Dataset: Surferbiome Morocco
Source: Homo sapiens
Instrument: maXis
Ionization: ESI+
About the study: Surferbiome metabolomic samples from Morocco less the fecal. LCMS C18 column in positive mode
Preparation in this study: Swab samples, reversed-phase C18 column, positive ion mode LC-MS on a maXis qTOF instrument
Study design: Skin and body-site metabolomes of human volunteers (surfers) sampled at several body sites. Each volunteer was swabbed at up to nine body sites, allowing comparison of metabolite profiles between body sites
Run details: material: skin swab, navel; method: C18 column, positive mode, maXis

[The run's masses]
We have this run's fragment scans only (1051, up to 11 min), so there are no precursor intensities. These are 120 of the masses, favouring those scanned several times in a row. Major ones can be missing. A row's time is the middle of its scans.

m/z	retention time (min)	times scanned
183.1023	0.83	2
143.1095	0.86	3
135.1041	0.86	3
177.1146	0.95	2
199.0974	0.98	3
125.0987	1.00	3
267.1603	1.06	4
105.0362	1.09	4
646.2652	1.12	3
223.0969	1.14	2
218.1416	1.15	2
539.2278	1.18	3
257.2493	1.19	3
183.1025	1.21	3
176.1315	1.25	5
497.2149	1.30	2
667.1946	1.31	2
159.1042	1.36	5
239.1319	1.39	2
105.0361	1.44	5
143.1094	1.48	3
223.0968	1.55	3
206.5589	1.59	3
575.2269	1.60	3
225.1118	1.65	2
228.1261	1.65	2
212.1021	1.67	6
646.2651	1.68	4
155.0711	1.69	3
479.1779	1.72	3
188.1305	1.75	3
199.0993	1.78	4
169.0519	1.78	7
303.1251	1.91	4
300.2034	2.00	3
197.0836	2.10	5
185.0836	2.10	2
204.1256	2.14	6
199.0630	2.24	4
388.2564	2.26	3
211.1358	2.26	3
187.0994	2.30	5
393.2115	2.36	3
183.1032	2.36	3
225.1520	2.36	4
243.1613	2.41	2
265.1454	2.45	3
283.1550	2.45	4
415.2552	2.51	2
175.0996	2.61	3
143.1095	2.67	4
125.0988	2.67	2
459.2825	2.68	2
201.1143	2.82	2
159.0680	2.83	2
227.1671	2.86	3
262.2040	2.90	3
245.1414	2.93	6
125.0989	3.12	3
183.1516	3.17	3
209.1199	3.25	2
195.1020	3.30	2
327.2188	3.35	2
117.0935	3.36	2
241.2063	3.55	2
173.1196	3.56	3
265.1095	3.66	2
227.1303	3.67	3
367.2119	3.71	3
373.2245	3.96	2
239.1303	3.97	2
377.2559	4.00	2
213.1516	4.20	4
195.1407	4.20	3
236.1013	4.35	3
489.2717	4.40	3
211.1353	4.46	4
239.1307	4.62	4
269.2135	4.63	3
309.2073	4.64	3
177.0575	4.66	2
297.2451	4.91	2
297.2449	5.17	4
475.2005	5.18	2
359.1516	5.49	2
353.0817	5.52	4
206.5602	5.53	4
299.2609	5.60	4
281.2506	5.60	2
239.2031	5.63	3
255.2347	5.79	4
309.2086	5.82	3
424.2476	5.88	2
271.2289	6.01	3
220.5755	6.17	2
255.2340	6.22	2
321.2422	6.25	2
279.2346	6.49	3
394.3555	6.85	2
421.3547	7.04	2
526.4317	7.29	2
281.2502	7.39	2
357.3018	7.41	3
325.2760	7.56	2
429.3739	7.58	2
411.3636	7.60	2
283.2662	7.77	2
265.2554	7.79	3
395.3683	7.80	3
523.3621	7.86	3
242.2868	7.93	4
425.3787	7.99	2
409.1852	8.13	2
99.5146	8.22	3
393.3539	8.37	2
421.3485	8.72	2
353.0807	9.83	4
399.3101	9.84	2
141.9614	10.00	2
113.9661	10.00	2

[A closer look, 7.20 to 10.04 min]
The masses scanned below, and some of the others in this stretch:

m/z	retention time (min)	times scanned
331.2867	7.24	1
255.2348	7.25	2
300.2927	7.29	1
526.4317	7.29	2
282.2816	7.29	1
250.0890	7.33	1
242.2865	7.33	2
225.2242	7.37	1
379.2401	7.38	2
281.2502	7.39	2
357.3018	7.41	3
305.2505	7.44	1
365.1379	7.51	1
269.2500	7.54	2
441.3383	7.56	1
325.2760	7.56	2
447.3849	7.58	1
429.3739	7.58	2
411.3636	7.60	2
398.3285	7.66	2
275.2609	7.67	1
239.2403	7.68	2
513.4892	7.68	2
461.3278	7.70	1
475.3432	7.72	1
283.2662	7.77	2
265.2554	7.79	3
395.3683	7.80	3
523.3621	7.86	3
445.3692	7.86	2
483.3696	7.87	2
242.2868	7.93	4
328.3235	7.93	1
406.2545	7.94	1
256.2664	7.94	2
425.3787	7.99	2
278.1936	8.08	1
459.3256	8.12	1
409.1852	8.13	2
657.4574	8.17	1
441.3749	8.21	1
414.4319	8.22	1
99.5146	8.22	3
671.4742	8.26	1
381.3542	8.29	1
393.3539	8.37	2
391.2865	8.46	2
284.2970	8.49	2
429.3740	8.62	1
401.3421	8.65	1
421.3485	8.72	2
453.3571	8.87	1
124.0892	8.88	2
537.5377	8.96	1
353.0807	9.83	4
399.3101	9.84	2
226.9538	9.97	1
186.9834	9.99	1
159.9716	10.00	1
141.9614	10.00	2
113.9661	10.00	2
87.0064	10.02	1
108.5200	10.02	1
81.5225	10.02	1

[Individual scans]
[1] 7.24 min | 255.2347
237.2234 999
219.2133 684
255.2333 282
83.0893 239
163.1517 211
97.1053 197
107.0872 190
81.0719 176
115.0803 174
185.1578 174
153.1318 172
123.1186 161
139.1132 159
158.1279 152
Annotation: Ion formula C16H31O2+; adduct and structure open.
Assigned peaks:
  255.2333: C16H31O2+ (precursor)
  237.2234: C16H29O+ (loss of H2O)
  219.2133: C16H27+ (loss of 2 H2O)
  139.1132: C9H15O+
  123.1186: C9H15+
  107.0872: C8H11+
  81.0719: C6H9+

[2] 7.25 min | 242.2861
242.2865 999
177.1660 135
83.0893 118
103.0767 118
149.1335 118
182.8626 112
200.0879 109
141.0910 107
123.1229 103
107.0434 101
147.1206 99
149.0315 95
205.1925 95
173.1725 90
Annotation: Ion formula probably C16H36N+. Some main peaks are unassigned, so the spectrum may be mixed.

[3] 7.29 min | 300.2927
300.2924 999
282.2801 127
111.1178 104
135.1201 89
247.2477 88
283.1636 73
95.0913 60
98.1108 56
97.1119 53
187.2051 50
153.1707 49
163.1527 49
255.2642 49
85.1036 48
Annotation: Ion formula probably C18H38NO2+.

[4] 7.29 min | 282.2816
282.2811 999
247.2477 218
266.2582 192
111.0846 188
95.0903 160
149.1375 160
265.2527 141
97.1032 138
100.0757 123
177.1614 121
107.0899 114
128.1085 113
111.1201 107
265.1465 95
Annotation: Ion formula C18H36NO+; adduct and structure open.

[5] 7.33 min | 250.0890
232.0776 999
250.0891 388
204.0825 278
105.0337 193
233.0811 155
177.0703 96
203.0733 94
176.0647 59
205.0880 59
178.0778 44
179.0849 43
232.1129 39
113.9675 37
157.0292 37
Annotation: Ion formula C16H12NO2+; adduct and structure open. May be an in-source fragment.
Assigned peaks:
  250.0891: C16H12NO2+ (precursor)
  232.0776: C16H10NO+ (loss of H2O)
  204.0825: C15H10N+ (loss of CH2O2)
  177.0703: C14H9+ (loss of C2H3NO2)
  105.0337: C7H5O+

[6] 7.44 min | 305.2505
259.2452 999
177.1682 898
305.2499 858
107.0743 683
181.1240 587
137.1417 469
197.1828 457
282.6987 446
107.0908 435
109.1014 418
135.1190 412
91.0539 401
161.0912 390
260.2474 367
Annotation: Ion formula probably C20H33O2+. Some main peaks are unassigned, so the spectrum may be mixed.

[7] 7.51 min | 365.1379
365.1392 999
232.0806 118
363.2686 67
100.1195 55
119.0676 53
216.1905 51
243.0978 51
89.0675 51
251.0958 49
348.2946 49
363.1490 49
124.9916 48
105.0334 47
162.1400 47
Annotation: Ion formula probably C20H22NaO5+. Another ion of the same compound would help confirm this.

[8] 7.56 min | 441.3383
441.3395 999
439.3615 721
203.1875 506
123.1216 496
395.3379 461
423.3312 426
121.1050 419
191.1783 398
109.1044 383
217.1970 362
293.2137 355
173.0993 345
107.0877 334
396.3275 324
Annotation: Ion formula probably C29H45O3+. Some main peaks are unassigned, so the spectrum may be mixed.

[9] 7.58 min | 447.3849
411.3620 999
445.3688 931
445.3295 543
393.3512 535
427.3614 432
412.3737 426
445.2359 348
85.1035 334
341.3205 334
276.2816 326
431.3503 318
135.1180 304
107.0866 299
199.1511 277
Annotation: Ion formula probably C29H51O3+. Another ion of the same compound would help confirm this.

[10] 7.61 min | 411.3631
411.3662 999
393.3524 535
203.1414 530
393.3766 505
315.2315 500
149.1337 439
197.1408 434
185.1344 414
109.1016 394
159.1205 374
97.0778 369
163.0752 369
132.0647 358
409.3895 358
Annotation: Ion formula probably C29H47O+. A better scan would help confirm this. Some main peaks are unassigned, so the spectrum may be mixed.

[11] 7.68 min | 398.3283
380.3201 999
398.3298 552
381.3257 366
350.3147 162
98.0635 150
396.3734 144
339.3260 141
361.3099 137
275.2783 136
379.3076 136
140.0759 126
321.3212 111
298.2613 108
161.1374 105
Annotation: Ion formula probably C23H44NO4+.
Assigned peaks:
  398.3298: C23H44NO4+ (precursor)
  380.3201: C23H42NO3+ (loss of H2O)
  339.3260: C22H43O2+ (loss of CHNO2)
  321.3212: C22H41O+ (loss of CH3NO3)
  275.2783: C20H35+

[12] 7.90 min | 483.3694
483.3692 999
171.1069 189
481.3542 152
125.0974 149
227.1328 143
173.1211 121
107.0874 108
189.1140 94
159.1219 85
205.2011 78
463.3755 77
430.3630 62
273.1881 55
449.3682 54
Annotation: Low-mass fragments fit 107.0874 C8H11+. Formula: undetermined. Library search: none.

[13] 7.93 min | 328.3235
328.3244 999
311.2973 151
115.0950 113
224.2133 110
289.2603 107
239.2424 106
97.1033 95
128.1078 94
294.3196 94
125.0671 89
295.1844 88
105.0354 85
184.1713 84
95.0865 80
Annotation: Ion formula probably C20H42NO2+.

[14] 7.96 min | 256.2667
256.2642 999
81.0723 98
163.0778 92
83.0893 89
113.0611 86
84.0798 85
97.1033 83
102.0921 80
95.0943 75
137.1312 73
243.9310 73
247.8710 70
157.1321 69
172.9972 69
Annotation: Ion formula probably C16H34NO+. This spectrum alone may not be enough to confirm it.

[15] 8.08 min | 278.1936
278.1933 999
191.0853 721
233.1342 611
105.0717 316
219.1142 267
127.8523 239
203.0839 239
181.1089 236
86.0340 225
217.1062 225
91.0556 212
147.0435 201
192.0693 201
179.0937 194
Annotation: Ion formula probably C20H24N+.

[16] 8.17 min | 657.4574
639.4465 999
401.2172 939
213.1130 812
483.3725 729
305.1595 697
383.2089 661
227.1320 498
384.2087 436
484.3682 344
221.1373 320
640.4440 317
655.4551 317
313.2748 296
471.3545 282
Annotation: Losses from the precursor: H2O to 639.4465. Formula: undetermined. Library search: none.

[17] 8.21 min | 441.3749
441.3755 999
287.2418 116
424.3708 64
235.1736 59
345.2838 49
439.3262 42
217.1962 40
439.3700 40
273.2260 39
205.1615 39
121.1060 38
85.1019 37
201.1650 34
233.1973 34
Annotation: Ion formula C30H49O2+; adduct and structure open.
Assigned peaks:
  345.2838: C23H37O2+ (loss of C7H12)
  287.2418: C20H31O+
  273.2260: C19H29O+
  235.1736: C15H23O2+
  217.1962: C16H25+
  205.1615: C14H21O+
  201.1650: C15H21+
  85.1019: C6H13+

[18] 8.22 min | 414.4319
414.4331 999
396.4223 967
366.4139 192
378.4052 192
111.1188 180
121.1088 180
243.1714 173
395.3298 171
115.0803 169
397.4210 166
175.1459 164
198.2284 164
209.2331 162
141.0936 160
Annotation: Losses from the precursor: H2O to 396.4223. Ranked ion formulas (unconfirmed): C26H56NO2+ 0.75. If right, neutral C26H55NO2, [M+H]+. If C26H56NO2+: assigned product ions: 396.4223 C26H54NO+, 366.4139 C25H52N+, 111.1188 C8H15+. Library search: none.

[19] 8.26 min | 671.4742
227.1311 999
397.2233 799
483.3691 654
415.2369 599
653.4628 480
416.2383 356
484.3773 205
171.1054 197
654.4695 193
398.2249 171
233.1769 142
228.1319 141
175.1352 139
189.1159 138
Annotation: Ion formula probably C37H67O10+.
Assigned peaks:
  653.4628: C37H65O9+ (loss of H2O)
  483.3691: C28H51O6+
  415.2369: C21H35O8+
  397.2233: C21H33O7+
  233.1769: C12H25O4+
  227.1311: C12H19O4+
  175.1352: C9H19O3+

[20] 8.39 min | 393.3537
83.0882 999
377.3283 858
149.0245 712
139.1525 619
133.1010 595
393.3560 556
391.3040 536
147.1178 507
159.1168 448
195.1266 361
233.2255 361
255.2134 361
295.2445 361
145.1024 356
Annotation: Formula: undetermined. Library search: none.

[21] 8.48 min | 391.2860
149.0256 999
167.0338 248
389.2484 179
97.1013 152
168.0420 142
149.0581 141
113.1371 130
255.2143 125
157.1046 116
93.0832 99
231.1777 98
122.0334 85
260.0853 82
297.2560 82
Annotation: Ion formula C24H39O4+; adduct and structure open.
Assigned peaks:
  255.2143: C19H27+
  231.1777: C16H23O+
  167.0338: C8H7O4+
  149.0256: C8H5O3+
  97.1013: C7H13+

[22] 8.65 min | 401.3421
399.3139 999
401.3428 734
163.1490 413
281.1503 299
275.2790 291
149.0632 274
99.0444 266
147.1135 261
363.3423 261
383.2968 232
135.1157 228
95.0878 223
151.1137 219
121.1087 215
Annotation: Low-mass fragments fit 95.0878 C7H11+. Formula: undetermined. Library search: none.

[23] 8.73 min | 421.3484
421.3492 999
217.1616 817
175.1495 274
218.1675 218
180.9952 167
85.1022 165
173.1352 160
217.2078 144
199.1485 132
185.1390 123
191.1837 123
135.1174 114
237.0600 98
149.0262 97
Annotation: Ion formula probably C30H45O+. A better scan would help confirm this.
Assigned peaks:
  421.3492: C30H45O+ (precursor)
  217.1616: C15H21O+
  199.1485: C15H19+
  175.1495: C13H19+
  173.1352: C13H17+
  135.1174: C10H15+
  85.1022: C6H13+

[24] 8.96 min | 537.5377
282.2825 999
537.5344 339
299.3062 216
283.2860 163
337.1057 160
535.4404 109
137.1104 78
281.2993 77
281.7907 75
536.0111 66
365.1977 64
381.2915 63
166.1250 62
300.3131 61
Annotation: [M+H]+ of C34H68N2O2; a weak lead is N-[2-(hexadecanoylamino)ethyl]hexadecanamide, CCCCCCCCCCCCCCCC(=O)NCCNC(=O)CCCCCCCCCCCCCCC or something close to it. A better scan would help confirm this.
Assigned peaks:
  537.5344: C34H69N2O2+ (precursor)
  299.3062: C18H39N2O+
  282.2825: C18H36NO+
  281.2993: C18H37N2+
  166.1250: C10H16NO+

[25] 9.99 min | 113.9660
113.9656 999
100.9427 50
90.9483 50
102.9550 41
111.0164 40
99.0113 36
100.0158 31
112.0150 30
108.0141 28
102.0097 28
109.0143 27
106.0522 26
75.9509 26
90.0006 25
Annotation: Reads as inorganic or metal-containing ion. A better scan would help confirm this.

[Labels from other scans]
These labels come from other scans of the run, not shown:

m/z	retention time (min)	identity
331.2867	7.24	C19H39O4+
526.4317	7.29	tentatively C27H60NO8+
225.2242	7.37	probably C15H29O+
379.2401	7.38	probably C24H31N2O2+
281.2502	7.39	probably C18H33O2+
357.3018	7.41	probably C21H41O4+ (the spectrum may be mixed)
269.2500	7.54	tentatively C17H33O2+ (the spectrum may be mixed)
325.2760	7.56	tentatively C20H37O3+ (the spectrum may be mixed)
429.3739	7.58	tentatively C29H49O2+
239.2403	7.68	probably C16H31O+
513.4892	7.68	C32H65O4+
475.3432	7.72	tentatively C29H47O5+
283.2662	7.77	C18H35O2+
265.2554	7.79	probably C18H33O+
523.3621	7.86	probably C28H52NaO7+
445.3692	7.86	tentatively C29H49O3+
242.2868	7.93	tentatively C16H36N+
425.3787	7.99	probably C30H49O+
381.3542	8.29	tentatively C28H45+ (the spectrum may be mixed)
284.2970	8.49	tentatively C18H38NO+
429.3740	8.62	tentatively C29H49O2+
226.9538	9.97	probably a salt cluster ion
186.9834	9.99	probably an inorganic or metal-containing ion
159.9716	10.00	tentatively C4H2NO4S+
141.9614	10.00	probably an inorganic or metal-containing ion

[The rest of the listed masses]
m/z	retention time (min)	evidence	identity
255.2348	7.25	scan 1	C16H31O2+
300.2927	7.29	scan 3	tentatively C18H38NO2+
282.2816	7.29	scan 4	probably C18H36NO+
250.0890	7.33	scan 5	C16H12NO2+
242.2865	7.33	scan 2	tentatively C16H36N+ (the spectrum may be mixed)
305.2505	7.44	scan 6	tentatively C20H33O2+ (the spectrum may be mixed)
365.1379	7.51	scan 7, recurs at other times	tentatively C20H22NaO5+ (perhaps background, or a peak's tail)
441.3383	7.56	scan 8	tentatively C29H45O3+ (the spectrum may be mixed)
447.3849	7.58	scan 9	tentatively C29H51O3+
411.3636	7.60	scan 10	tentatively C29H47O+ (the spectrum may be mixed)
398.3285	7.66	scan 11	tentatively C23H44NO4+
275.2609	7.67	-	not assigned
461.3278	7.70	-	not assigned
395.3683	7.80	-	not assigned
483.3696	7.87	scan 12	not assigned
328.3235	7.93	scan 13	tentatively C20H42NO2+
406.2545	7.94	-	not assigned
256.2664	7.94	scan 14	tentatively C16H34NO+
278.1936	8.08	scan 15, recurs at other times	tentatively C20H24N+ (perhaps background, or a peak's tail)
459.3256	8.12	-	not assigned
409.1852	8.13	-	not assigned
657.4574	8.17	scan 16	not assigned
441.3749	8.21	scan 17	C30H49O2+
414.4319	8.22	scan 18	not assigned
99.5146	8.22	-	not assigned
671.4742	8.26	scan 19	tentatively C37H67O10+
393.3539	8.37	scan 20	not assigned
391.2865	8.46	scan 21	C24H39O4+
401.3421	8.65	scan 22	not assigned
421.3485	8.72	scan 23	tentatively C30H45O+
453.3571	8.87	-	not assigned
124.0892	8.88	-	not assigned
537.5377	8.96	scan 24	tentatively N-[2-(hexadecanoylamino)ethyl]hexadecanamide or an isomer, C34H68N2O2 [M+H]+, usually a lab contaminant
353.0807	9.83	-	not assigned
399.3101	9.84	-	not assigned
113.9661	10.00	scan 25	probably an inorganic or metal-containing ion
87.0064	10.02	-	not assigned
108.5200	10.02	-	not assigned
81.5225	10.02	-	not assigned